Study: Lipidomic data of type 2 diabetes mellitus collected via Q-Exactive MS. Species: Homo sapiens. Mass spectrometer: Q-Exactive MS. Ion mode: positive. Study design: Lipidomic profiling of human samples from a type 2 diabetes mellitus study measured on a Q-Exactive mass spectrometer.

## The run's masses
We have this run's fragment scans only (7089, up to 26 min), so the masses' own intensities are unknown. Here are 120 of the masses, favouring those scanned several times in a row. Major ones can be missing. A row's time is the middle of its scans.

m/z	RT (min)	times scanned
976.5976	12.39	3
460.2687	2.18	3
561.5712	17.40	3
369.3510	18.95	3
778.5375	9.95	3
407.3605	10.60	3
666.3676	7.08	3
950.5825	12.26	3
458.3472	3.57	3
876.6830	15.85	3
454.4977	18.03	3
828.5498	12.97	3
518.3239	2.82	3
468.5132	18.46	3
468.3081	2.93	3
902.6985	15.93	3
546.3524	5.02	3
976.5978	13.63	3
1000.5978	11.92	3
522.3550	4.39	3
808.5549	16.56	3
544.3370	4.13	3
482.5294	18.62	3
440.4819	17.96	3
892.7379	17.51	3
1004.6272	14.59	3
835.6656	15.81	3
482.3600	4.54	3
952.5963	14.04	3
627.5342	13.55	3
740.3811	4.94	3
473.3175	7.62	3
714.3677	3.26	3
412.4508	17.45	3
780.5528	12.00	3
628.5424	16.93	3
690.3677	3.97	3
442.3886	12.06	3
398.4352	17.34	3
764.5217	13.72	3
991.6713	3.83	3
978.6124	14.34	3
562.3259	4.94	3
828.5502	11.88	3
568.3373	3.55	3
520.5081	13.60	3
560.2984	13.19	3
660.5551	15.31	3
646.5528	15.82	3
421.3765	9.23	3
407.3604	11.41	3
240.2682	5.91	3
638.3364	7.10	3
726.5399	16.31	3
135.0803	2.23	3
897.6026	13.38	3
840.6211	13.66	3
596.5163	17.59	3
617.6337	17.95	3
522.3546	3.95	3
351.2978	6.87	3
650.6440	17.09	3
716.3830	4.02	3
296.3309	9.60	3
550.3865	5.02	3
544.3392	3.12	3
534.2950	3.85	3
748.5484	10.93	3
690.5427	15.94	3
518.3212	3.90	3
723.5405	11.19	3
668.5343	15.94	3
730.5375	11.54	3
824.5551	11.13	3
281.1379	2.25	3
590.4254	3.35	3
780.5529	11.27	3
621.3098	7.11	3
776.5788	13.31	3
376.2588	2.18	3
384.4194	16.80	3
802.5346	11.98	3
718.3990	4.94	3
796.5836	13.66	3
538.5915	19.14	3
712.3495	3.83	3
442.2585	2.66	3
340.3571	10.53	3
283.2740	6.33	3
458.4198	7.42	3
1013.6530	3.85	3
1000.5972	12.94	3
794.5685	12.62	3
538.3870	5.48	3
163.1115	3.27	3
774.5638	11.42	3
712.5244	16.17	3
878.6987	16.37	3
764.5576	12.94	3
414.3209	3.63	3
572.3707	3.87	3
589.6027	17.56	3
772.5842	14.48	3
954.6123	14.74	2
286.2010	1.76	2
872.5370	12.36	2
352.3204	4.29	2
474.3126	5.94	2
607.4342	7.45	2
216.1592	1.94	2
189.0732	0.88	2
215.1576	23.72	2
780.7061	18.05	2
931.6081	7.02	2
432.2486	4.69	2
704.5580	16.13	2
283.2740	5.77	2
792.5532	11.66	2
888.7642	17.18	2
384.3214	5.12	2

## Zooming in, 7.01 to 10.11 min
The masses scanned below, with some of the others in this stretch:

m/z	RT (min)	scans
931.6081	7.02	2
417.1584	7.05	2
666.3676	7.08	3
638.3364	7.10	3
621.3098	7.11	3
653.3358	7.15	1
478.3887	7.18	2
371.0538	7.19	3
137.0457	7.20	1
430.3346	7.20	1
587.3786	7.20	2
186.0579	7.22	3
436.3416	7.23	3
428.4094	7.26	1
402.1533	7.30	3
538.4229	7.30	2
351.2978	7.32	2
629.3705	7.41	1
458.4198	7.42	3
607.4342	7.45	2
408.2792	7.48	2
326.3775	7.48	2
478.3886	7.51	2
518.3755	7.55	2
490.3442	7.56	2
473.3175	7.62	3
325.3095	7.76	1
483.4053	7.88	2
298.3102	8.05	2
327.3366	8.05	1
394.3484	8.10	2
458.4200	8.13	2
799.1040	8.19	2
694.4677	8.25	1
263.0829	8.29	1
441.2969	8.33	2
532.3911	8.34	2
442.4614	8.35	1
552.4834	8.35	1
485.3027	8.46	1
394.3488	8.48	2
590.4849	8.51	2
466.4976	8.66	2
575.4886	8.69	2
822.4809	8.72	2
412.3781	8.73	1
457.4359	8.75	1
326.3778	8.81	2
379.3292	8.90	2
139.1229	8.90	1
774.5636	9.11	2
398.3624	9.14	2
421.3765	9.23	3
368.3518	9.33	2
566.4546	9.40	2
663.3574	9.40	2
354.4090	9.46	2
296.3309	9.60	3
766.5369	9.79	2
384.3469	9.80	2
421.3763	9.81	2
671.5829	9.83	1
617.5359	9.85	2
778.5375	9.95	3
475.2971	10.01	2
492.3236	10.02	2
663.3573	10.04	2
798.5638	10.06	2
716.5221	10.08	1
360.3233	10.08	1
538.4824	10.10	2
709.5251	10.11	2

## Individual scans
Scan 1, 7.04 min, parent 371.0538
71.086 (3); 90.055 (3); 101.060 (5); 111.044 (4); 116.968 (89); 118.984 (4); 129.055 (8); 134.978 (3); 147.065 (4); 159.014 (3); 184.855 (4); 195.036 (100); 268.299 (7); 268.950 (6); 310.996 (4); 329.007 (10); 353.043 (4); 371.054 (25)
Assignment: Reads as metal adduct ion. Confidence 0.78.

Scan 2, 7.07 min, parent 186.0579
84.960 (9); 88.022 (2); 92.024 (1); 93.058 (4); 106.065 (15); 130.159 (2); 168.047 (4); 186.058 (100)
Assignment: Peaks explained: 168.047 C8H10NOS+, 106.065 C7H8N+, 88.022 C3H6NS+. Ion formula probably C8H12NO2S+. Confidence 0.62.

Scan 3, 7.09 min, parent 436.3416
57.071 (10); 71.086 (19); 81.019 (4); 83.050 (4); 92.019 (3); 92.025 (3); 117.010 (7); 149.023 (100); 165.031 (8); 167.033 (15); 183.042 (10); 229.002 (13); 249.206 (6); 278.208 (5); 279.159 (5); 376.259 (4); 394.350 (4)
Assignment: Fragments: 149.023 C8H5O3+, 71.086 C5H11+. C26H46NO4+; most likely C26H42O4 as [M+NH4]+. No structure assigned. Confidence 0.90. Likely class: Benzene and substituted derivatives.

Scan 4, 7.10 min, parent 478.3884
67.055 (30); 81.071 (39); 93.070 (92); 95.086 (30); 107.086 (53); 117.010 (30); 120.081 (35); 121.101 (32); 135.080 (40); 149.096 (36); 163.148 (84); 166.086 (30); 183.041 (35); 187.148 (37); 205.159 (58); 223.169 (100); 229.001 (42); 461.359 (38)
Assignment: Peaks explained: 205.159 C14H21O+, 163.148 C12H19+, 107.086 C8H11+, 93.070 C7H9+. Ion formula probably C29H52NO4+. Confidence 0.52.

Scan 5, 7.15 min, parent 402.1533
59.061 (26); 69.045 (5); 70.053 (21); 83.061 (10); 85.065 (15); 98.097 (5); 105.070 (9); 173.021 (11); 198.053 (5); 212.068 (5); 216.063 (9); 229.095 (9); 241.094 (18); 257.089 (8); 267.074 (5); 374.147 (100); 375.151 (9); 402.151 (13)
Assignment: Low-mass fragments fit 105.070 C8H9+, 85.065 C5H9O+, 83.061 C4H7N2+.

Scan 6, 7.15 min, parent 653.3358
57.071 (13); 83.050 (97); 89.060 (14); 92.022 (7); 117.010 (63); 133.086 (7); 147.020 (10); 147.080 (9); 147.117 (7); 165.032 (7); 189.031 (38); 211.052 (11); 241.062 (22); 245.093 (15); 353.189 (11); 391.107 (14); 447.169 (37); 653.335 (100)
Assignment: Low-mass fragments fit 147.117 C11H15+, 89.060 C4H9O2+, 83.050 C5H7O+.

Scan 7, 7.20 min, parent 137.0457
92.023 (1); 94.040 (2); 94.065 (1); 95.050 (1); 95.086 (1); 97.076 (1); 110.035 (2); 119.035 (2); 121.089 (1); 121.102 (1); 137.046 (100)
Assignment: Fragments: 119.035 C5H3N4+, 110.035 C4H4N3O+, 94.040 C4H4N3+. C5H5N4O+; most likely C5H4N4O as [M+H]+. No structure assigned. Confidence 0.99.
Candidates for C5H4N4O [M+H]+, with the chance of each: Hypoxanthine, Oc1ncnc2nc[nH]c12 48%; Allopurinol, Oc1ncnc2n[nH]cc12 6%; 3-hydroxyimidazo[4,5-b]pyrazine, On1cnc2nccnc21 6%; not listed 40%

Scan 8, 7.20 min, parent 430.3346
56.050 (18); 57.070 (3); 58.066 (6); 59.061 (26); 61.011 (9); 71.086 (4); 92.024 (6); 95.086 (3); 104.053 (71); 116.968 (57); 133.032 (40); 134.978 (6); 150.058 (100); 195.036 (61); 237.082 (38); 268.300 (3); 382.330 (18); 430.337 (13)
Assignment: Fragment formulas: 150.058 C5H12NO2S+, 133.032 C5H9O2S+, 104.053 C4H10NS+. C24H48NO3S+; most likely C24H47NO3S as [M+H]+. No structure assigned. Confidence 0.99. Likely class: Carboxylic acids and derivatives.
Candidates for C24H47NO3S [M+H]+, with the chance of each: Met-C19:0, CCCCCCCCCCCCCCCCCCC(=O)NC(CCSC)C(=O)O (in silico) 12%; not listed 88%

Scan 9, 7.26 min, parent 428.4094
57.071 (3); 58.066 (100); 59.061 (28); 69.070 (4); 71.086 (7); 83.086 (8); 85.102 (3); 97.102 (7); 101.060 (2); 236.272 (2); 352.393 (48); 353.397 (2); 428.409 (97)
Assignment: Peaks explained: 97.102 C7H13+, 83.086 C6H11+, 71.086 C5H11+, 69.070 C5H9+, 58.066 C3H8N+. Composition C26H54NO3+; not identified further. Confidence 0.93.

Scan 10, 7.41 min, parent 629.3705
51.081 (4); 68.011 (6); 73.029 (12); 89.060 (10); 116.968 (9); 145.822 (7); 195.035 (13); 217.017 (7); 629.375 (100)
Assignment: Ion formula probably C37H54KN2O4+. Another ion of the same compound would help confirm this.

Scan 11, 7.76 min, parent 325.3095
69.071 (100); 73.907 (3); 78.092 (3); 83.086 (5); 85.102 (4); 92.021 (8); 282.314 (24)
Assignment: Peaks explained: 85.102 C6H13+, 83.086 C6H11+, 69.071 C5H9+. Ion formula probably C21H41O2+. Confidence 0.83.

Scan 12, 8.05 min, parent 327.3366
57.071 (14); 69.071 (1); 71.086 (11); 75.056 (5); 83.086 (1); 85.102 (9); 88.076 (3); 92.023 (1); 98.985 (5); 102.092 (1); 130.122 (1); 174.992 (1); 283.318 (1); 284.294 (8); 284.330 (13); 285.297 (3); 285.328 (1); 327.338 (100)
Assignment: Assigned ions: 85.102 C6H13+, 75.056 C2H7N2O+, 71.086 C5H11+, 57.071 C4H9+. C20H43N2O+; most likely C20H42N2O as [M+H]+. No structure assigned. Confidence 0.97. Likely class: Organic carbonic acids and derivatives.
Candidates for C20H42N2O [M+H]+, with the chance of each: 1-methyl-1-octadecylurea, CCCCCCCCCCCCCCCCCCN(C)C(N)=O 8%; nonadecylurea, CCCCCCCCCCCCCCCCCCCNC(N)=O 3%; not listed 89%

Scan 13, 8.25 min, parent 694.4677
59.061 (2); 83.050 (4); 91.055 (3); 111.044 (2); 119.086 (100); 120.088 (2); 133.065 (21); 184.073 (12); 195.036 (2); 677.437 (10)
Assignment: Tentative formulas, best first: C42H64NO7+, score 0.53. Top candidate: [M+H]+ of C42H63NO7. Assuming C42H64NO7+: fragment formulas: 133.065 C9H9O+, 119.086 C9H11+.

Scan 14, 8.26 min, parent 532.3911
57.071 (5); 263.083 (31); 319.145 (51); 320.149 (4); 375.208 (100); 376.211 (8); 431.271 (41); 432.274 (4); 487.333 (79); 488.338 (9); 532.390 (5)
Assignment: Composition C32H55NO3P+; not identified further. Confidence 0.98. Likely class: Benzene and substituted derivatives.

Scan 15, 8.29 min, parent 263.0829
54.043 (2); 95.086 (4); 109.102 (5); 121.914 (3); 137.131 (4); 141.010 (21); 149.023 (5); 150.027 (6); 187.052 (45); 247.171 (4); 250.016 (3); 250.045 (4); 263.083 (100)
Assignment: Tentative formulas, best first: C14H16O3P+, score 0.85. Assuming C14H16O3P+: fragment formulas: 187.052 C8H12O3P+, 109.102 C8H13+, 95.086 C7H11+.

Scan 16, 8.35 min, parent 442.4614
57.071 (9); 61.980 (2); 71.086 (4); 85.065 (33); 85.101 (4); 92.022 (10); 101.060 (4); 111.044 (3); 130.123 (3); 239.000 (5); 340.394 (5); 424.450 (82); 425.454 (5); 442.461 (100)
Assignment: Assigned product ions: 85.065 C5H9O+, 57.071 C4H9+. Composition C28H60NO2+; not identified further.

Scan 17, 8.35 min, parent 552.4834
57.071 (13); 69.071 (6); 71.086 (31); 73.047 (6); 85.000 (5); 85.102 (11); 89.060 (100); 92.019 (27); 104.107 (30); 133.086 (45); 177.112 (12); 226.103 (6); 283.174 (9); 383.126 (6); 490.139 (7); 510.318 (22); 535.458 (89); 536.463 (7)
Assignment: Fragments: 535.458 C30H63O7+, 71.086 C5H11+. Composition C30H66NO7+; not identified further. Confidence 0.91. Likely class: Organooxygen compounds.

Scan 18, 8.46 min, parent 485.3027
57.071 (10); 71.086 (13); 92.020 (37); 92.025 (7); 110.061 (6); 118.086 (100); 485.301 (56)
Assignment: Low-mass fragments fit 118.086 C5H12NO2+, 110.061 C6H8NO+, 71.086 C5H11+.

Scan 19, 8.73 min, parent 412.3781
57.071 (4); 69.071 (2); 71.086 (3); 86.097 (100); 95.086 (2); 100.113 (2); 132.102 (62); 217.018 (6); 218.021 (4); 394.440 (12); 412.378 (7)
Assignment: Assigned ions: 132.102 C6H14NO2+, 86.097 C5H12N+. Composition C25H50NO3+; not identified further. Confidence 1.00. Likely class: Carboxylic acids and derivatives.

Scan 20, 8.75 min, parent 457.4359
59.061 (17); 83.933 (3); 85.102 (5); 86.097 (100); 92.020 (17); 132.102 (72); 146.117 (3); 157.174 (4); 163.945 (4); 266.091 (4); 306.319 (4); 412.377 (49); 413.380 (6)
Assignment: Assigned ions: 132.102 C6H14NO2+, 86.097 C5H12N+, 59.061 C2H7N2+. C27H57N2O3+; most likely C27H53NO3 as [M+NH4]+. No structure assigned. Confidence 0.96. Likely class: Carboxylic acids and derivatives.
Candidates for C27H53NO3 [M+NH4]+, with the chance of each: 2-(henicosanoylamino)-4-methylpentanoic acid, CCCCCCCCCCCCCCCCCCCCC(=O)NC(CC(C)C)C(=O)O (in silico) 17%; 2-(henicosanoylamino)-3-methylpentanoic acid, CCCCCCCCCCCCCCCCCCCCC(=O)NC(C(=O)O)C(C)CC (in silico) 3%; not listed 80%

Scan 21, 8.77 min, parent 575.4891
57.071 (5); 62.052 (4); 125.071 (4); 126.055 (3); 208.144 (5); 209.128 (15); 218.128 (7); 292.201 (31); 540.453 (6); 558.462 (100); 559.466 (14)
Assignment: Assigned ions: 558.462 C34H60N3O3+, 209.128 C11H17N2O2+. C34H63N4O3+; most likely C34H59N3O3 as [M+NH4]+. No structure assigned. Confidence 0.92.
Candidates for C34H59N3O3 [M+NH4]+, with the chance of each: CCCCCCCCCCCCCCCCCC(=O)Nc1cc(NC(=O)C(C)(C)C)cc(NC(=O)C(C)(C)C)c1 (in silico) 17%; not listed 83%

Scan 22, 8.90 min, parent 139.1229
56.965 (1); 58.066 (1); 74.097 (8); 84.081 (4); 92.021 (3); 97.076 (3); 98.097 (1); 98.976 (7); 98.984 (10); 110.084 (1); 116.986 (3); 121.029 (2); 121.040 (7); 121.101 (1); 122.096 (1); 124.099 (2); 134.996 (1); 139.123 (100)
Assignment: Ion formula probably C8H15N2+. The call may need more than this one scan.

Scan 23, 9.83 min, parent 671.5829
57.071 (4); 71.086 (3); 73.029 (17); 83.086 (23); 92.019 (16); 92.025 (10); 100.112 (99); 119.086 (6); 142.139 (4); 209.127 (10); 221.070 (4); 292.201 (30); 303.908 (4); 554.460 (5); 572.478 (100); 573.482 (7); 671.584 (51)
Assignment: Low-mass fragments fit 119.086 C9H11+, 100.112 C6H14N+, 92.025 C4H2N3+, 83.086 C6H11+, 73.029 C3H5O2+.

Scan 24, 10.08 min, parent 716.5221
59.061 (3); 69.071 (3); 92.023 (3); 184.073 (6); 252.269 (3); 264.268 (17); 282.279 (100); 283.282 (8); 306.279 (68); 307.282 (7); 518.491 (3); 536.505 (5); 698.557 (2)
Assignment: Assigned product ions: 536.505 C34H66NO3+, 306.279 C20H36NO+, 184.073 C5H15NO4P+. Ion formula probably C39H75NO8P+.

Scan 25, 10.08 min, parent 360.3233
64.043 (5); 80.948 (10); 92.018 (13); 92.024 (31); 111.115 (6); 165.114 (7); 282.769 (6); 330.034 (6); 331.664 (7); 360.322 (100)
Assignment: Low-mass fragments fit 92.024 C4H2N3+.

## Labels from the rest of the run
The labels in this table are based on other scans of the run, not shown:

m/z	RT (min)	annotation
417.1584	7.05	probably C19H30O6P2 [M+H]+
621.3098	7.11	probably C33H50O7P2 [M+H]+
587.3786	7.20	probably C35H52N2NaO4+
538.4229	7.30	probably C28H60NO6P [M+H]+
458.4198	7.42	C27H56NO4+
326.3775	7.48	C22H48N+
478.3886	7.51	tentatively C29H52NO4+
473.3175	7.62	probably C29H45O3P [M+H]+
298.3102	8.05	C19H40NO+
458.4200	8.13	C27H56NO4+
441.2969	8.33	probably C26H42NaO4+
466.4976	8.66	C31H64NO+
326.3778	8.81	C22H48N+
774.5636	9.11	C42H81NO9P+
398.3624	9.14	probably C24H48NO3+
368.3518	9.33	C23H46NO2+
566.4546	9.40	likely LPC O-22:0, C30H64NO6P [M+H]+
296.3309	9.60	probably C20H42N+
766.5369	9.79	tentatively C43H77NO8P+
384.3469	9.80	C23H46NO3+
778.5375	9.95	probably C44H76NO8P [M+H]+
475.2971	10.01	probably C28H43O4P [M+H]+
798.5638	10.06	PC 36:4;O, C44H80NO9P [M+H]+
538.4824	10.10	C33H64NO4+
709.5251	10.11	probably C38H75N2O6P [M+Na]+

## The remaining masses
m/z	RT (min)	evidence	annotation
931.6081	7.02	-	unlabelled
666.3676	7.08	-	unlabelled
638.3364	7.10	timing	probably [M+NH4]+ of the molecule that gives 621.3098 (C33H50O7P2)
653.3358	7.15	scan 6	unlabelled
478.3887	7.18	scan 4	tentatively C29H52NO4+
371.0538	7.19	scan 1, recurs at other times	probably a metal adduct ion (perhaps background, or a peak's tail)
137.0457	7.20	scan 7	probably C5H4N4O [M+H]+
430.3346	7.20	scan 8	probably C24H47NO3S [M+H]+
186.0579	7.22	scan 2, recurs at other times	tentatively C8H12NO2S+ (perhaps background, or a peak's tail)
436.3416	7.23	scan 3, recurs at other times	probably C26H42O4 [M+NH4]+ (perhaps background, or a peak's tail)
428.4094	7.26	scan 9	C26H54NO3+
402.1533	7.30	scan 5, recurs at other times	unlabelled (perhaps background, or a peak's tail)
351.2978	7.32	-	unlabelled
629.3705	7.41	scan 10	tentatively C37H54KN2O4+
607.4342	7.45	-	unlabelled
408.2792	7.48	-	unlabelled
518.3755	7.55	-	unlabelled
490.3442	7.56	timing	probably [M+NH4]+ of the molecule that gives 473.3175 (C29H45O3P)
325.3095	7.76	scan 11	tentatively C21H41O2+
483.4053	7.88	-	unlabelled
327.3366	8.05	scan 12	probably C20H42N2O [M+H]+
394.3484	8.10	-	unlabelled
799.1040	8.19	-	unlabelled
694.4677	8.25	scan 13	unlabelled
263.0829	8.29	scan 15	unlabelled
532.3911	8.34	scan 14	C32H55NO3P+
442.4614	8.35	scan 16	probably C28H60NO2+
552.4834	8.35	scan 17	C30H66NO7+
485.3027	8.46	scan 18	unlabelled
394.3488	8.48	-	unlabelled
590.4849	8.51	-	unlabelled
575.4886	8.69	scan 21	probably C34H59N3O3 [M+NH4]+
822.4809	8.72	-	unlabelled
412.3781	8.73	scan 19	C25H50NO3+
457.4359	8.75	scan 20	probably C27H53NO3 [M+NH4]+
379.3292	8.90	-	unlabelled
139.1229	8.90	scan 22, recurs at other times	tentatively C8H15N2+ (perhaps background, or a peak's tail)
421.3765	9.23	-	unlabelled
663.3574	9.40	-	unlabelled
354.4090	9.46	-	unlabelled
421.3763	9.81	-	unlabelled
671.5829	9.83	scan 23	unlabelled
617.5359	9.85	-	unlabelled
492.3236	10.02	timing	probably [M+NH4]+ of the molecule that gives 475.2971 (C28H43O4P)
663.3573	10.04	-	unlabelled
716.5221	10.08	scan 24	tentatively C39H75NO8P+
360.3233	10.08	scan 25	unlabelled

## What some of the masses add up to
- At 7.11 min, 2 masses probably come from one molecule, C33H50O7P2: 621.3098 [M+H]+ and 638.3364 [M+NH4]+.
- At 7.62 min, 2 masses probably come from one molecule, C29H45O3P: 473.3175 [M+H]+ and 490.3442 [M+NH4]+.
- At 10.01 min, 2 masses probably come from one molecule, C28H43O4P: 475.2971 [M+H]+ and 492.3236 [M+NH4]+.